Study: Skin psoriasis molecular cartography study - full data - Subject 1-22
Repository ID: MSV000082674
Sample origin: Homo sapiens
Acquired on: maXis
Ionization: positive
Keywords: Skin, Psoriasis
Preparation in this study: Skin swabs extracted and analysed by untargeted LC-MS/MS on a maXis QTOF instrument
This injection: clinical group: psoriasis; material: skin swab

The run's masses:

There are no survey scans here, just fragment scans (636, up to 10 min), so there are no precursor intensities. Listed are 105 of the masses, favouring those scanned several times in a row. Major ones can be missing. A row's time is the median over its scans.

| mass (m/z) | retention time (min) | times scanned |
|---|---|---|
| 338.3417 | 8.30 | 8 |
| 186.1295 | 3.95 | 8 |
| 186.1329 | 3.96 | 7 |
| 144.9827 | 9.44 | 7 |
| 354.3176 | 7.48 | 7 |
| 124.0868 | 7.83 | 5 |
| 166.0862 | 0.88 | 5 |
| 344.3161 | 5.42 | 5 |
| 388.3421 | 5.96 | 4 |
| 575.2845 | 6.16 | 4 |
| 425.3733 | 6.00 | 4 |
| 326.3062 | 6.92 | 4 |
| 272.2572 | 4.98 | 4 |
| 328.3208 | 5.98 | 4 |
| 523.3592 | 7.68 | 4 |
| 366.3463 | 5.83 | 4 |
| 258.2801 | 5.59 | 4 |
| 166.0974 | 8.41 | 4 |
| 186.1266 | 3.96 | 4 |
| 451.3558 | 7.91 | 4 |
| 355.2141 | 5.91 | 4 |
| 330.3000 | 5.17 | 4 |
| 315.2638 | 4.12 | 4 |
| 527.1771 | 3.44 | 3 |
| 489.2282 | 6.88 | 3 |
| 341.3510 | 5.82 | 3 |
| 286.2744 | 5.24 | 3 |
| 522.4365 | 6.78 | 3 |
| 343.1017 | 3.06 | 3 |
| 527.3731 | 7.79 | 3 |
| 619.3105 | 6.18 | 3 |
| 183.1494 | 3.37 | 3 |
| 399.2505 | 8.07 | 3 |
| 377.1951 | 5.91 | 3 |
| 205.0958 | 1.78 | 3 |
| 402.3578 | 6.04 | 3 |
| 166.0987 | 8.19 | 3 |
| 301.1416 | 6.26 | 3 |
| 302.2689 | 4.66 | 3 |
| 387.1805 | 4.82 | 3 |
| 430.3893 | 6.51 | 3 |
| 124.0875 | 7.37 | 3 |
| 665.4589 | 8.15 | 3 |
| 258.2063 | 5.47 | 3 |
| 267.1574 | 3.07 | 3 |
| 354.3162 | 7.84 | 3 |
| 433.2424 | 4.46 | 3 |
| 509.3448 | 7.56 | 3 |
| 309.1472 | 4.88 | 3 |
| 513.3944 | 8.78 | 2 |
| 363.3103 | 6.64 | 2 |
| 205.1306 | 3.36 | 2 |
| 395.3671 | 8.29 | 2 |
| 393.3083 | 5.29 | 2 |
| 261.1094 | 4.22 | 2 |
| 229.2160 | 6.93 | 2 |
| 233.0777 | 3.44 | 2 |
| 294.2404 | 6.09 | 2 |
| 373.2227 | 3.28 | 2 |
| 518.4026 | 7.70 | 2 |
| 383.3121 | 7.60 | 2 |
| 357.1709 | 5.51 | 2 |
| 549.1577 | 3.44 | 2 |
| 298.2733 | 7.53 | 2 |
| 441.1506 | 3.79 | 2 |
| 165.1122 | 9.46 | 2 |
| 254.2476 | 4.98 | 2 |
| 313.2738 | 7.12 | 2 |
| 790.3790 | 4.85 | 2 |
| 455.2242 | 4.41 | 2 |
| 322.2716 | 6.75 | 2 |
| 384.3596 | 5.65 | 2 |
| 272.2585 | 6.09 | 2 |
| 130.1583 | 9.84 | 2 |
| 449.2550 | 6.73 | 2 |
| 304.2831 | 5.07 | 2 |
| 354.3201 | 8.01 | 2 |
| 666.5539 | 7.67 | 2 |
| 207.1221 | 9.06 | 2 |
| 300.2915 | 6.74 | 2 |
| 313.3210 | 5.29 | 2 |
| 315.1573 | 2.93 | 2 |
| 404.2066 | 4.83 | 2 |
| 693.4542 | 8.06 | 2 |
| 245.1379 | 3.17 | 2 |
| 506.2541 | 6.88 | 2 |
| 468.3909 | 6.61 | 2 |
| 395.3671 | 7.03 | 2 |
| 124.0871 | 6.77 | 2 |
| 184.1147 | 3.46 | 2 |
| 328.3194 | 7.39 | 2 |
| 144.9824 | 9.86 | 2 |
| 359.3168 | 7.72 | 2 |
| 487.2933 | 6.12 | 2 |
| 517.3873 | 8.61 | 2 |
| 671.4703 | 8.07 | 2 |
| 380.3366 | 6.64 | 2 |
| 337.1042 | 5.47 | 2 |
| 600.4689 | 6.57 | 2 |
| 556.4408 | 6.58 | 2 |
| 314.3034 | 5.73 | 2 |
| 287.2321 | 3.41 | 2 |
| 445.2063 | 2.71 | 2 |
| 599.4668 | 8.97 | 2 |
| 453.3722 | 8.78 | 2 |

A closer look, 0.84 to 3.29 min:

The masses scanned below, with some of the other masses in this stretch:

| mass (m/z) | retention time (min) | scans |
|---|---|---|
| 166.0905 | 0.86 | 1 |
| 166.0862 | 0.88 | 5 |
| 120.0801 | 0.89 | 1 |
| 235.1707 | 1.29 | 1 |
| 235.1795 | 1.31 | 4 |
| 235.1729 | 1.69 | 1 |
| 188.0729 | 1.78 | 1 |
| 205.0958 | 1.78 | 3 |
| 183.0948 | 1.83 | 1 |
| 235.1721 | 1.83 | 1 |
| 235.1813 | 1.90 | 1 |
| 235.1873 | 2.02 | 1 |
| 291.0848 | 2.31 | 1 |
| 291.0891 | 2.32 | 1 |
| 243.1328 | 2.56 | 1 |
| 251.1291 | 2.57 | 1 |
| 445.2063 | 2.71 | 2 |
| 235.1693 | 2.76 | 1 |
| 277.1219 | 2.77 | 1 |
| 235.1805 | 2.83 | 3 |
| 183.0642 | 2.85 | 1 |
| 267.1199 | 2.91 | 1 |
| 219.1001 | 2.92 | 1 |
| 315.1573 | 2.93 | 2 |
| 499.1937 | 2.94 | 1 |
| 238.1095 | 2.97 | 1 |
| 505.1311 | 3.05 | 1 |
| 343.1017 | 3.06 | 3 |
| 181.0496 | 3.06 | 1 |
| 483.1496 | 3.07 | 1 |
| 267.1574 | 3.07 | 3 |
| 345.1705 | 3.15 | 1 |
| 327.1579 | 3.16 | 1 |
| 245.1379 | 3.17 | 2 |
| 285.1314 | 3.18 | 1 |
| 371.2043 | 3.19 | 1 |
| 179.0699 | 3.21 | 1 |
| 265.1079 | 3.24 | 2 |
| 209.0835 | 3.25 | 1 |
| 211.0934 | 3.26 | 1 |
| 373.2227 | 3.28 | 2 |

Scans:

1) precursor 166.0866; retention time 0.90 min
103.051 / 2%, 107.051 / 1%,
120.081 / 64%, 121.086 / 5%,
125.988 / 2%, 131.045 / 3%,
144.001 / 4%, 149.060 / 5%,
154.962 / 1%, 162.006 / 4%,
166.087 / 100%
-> Likely formula C9H11NO2 ([M+H]+, ion C9H12NO2+). A better scan would help confirm this.
Peaks:
  m/z 166.087 C9H12NO2+ precursor
  m/z 149.060 C9H9O2+ (NH3 lost)
  m/z 120.081 C8H10N+ (CH2O2 lost)
Possible structures (probability):
  Cinnamic acid, O=C(O)C=Cc1ccccc1 as [M+NH4]+: 0.15
  Phenylalanine, NC(Cc1ccccc1)C(=O)O as [M+H]+: 0.07
  not listed: 0.78

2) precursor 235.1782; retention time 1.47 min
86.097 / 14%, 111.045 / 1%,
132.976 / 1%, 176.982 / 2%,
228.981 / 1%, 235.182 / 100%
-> Likely formula C14H22N2O ([M+H]+, ion C14H23N2O+). A better scan would help confirm this.
Peaks:
  m/z 235.182 C14H23N2O+ precursor
  m/z 86.097 C5H12N+

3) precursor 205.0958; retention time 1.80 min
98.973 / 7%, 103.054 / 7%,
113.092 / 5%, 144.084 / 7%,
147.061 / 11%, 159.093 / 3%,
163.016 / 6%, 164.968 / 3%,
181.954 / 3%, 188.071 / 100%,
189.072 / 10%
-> [M+H]+ of C11H12N2O2; best candidate, uncertain: Tryptophan, NC(Cc1c[nH]c2ccccc12)C(=O)O. A better scan would help confirm this.
Peaks:
  m/z 188.071 C11H10NO2+ (NH3 lost)
  m/z 103.054 C8H7+
Possible structures for C11H12N2O2 [M+H]+ (probability):
  Tryptophan, NC(Cc1c[nH]c2ccccc12)C(=O)O: 0.70
  not listed: 0.30

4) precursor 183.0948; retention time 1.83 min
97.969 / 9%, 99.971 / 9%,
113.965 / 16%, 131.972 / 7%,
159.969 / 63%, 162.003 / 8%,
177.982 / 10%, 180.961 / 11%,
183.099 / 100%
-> Reads as inorganic or metal-containing ion. A better scan would help confirm this.

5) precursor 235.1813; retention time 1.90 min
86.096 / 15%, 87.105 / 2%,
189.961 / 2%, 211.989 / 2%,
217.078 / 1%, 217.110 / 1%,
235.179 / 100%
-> Likely formula C14H22N2O ([M+H]+, ion C14H23N2O+). Likely class: Benzene and substituted derivatives.
Peaks:
  m/z 235.179 C14H23N2O+ precursor
  m/z 86.096 C5H12N+

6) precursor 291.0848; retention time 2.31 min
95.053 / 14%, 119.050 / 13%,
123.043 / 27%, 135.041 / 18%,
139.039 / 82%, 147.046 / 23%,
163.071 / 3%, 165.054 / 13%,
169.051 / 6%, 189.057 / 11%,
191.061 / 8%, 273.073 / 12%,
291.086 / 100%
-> Tentatively epicatechin, Oc1cc(O)c2c(c1)OC(c1ccc(O)c(O)c1)C(O)C2 or a related isomer (C15H14O6, [M+H]+). Likely class: Flavonoids. A better scan would help confirm this.
Peaks:
  m/z 291.086 C15H15O6+ precursor
  m/z 165.054 C9H9O3+
  m/z 139.039 C7H7O3+
  m/z 123.043 C7H7O2+
Possible structures for C15H14O6 [M+H]+ (probability):
  epicatechin, Oc1cc(O)c2c(c1)OC(c1ccc(O)c(O)c1)C(O)C2: 0.35
  3`,4,4`,5,7-Pentahydroxyflavan, Oc1cc(O)c2c(c1)OC(c1ccc(O)c(O)c1)CC2O: 0.05
  not listed: 0.60

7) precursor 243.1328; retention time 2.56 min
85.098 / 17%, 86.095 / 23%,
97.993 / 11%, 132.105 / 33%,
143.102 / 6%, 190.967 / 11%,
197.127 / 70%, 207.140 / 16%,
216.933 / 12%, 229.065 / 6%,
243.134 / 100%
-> Likely formula C11H18N2O4 ([M+H]+, ion C11H19N2O4+).

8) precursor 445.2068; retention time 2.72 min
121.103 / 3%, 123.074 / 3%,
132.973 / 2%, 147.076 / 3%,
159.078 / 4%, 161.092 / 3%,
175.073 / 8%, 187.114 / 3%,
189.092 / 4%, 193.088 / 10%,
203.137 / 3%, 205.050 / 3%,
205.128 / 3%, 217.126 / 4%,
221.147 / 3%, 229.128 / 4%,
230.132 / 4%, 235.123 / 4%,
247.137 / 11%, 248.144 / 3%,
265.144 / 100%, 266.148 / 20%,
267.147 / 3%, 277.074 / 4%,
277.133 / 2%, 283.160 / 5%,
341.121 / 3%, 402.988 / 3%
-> Tentatively dihydrophaseic acid 4-O-glucoside, CC(C=CC1(O)C2(C)COC1(C)CC(OC1OC(CO)C(O)C(O)C1O)C2)=CC(=O)O or a related isomer (C21H32O10, [M+H]+). A better scan would help confirm this.
Peaks:
  m/z 265.144 C15H21O4+
  m/z 189.092 C12H13O2+
Possible structures for C21H32O10 [M+H]+ (probability):
  dihydrophaseic acid 4-O-glucoside, CC(C=CC1(O)C2(C)COC1(C)CC(OC1OC(CO)C(O)C(O)C1O)C2)=CC(=O)O: 0.40
  not listed: 0.60

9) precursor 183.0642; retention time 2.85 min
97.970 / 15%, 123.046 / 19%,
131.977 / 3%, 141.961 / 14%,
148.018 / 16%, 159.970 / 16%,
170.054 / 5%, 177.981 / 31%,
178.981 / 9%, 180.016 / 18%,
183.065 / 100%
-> Best ion formula, uncertain: C9H11O4+. A better scan would help confirm this. Some main peaks are unassigned, so the spectrum may be mixed.

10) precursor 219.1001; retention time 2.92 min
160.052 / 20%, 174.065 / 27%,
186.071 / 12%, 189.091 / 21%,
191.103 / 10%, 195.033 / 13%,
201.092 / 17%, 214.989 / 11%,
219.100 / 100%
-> Ion formula C13H15O3+; adduct and structure open. A better scan would help confirm this.

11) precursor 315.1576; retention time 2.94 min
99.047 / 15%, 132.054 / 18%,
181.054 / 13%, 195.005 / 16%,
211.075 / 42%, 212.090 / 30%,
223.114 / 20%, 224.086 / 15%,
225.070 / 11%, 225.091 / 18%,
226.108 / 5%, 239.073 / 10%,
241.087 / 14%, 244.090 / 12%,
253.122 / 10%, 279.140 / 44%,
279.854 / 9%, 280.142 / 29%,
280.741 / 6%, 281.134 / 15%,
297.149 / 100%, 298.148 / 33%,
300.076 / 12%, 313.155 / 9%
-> Likely formula C19H22O4 ([M+H]+, ion C19H23O4+).

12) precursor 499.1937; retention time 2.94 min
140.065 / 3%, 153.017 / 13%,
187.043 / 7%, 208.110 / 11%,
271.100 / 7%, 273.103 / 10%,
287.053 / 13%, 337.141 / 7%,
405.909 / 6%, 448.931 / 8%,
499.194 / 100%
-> Best ion formula, uncertain: C25H32NaO9+. This ion alone may not settle the call.
Peaks:
  m/z 499.194 C25H32NaO9+ precursor
  m/z 337.141 C19H22NaO4+
  m/z 271.100 C9H19O9+
  m/z 208.110 C12H16O3+•
  m/z 187.043 C4H11O8+
  m/z 153.017 C7H5O4+

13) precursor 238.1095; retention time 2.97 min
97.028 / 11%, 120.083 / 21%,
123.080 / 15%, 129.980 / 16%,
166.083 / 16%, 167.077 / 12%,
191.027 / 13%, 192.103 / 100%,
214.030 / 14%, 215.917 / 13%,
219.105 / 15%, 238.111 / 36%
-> Best ion formula, uncertain: C9H20NO4S+. A better scan would help confirm this.

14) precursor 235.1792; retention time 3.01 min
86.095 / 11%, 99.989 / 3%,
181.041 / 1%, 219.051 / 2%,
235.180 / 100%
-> Ion formula C14H23N2O+; adduct and structure open. A better scan would help confirm this.

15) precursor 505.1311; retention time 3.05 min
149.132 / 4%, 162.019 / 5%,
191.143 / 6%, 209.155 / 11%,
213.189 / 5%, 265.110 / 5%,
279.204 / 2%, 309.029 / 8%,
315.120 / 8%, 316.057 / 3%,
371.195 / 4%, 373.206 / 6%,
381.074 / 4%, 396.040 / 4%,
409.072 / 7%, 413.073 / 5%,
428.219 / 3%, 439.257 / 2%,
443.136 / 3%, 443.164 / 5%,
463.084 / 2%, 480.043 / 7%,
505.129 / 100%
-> Best ion formula, uncertain: C22H26NaO12+. A better scan would help confirm this.

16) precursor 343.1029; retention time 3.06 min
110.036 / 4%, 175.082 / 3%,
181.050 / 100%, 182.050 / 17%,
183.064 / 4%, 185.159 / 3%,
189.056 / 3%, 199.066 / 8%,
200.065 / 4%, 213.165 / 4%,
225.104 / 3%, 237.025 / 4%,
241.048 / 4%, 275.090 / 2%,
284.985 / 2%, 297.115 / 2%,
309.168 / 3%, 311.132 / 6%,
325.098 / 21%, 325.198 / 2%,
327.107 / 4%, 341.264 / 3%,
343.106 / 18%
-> Ion formula C15H19O9+; adduct and structure open. A better scan would help confirm this.
Peaks:
  m/z 343.106 C15H19O9+ precursor
  m/z 237.025 C7H9O9+
  m/z 181.050 C9H9O4+
Possible structures for C15H20O10 [M+H-H2O]+ (probability):
  COc1cc(C(=O)OCC2OC(O)C(O)C(O)C2O)cc(OC)c1O: 0.27
  Benzoic acid + 1O, 2MeO, O-Hex, COc1cc(C(=O)OC2OC(CO)C(O)C(O)C2O)cc(OC)c1O: 0.06
  not listed: 0.67

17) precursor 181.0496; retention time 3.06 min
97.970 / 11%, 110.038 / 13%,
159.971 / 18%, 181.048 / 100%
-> Best ion formula, uncertain: C9H9O4+. A better scan would help confirm this.

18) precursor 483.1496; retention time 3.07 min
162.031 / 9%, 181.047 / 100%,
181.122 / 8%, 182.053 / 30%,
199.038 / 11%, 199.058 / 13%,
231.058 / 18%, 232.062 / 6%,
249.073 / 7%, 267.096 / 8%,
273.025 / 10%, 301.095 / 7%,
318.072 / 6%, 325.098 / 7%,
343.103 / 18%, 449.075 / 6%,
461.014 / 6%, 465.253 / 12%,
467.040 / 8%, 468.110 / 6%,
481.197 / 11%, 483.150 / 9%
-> Best ion formula, uncertain: C22H27O12+. This ion alone may not settle the call. Some main peaks are unassigned, so the spectrum may be mixed.

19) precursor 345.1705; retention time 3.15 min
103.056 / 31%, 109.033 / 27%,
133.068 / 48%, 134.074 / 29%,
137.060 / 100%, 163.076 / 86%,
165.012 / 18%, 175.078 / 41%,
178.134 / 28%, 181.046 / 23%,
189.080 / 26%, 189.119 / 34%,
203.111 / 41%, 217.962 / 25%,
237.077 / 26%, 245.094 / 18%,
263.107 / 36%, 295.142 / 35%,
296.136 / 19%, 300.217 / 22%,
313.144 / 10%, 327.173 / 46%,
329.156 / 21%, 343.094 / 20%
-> Ion formula C20H25O5+; adduct and structure open. Some main peaks are unassigned, so the spectrum may be mixed.

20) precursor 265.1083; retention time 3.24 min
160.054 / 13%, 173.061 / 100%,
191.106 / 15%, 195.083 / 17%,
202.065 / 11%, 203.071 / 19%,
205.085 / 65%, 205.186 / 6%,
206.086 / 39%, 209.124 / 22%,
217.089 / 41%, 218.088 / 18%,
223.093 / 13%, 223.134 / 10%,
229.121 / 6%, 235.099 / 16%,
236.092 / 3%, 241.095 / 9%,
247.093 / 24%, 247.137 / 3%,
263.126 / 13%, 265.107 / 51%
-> Best ion formula, uncertain: C14H17O5+. A better scan would help confirm this.

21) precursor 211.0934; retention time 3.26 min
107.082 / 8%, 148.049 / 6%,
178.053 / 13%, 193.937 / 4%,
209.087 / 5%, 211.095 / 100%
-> Best ion formula, uncertain: C9H16NaO4+. A better scan would help confirm this.

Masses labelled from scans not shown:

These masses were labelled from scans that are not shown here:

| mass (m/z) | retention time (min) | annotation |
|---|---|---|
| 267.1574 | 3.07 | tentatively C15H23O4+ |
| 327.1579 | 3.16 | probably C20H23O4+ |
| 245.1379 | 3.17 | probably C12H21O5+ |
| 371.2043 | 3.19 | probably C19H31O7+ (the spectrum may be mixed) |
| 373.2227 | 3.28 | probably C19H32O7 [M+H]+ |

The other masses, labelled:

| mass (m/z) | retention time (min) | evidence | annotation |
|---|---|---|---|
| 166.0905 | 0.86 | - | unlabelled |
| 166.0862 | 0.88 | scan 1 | probably C9H11NO2 [M+H]+ |
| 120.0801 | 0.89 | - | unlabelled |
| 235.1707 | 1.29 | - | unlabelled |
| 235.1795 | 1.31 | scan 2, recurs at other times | probably C14H22N2O [M+H]+ (perhaps background, or a peak's tail) |
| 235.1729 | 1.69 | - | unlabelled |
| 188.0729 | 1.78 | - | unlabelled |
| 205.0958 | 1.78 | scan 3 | tentatively Tryptophan, C11H12N2O2 [M+H]+ |
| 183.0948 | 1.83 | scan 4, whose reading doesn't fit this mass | unlabelled |
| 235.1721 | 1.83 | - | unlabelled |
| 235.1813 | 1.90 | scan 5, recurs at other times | probably C14H22N2O [M+H]+ (perhaps background, or a peak's tail) |
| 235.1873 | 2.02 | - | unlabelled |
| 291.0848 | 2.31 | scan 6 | tentatively epicatechin or an isomer, C15H14O6 [M+H]+ |
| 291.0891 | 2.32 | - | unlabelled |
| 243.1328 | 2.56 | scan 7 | probably C11H18N2O4 [M+H]+ |
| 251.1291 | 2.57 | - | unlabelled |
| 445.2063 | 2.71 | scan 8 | tentatively dihydrophaseic acid 4-O-glucoside or an isomer, C21H32O10 [M+H]+ |
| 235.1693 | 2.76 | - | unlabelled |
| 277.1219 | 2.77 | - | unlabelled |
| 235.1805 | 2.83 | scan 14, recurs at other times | probably C14H23N2O+ (perhaps background, or a peak's tail) |
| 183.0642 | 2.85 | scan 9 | tentatively C9H11O4+ (the spectrum may be mixed) |
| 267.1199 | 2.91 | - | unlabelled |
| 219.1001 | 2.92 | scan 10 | probably C13H15O3+ |
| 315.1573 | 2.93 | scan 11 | probably C19H22O4 [M+H]+ |
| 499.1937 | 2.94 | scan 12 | tentatively C25H32NaO9+ |
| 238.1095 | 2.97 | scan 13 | tentatively C9H20NO4S+ |
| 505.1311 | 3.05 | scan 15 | tentatively C22H26NaO12+ |
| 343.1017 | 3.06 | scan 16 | probably C15H19O9+ |
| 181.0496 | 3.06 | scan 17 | tentatively C9H9O4+ |
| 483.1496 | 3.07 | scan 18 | tentatively C22H27O12+ (the spectrum may be mixed) |
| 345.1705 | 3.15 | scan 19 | probably C20H25O5+ (the spectrum may be mixed) |
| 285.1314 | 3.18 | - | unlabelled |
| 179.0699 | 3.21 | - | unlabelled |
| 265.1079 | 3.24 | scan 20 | tentatively C14H17O5+ |
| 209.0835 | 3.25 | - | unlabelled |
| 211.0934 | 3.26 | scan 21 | tentatively C9H16NaO4+ |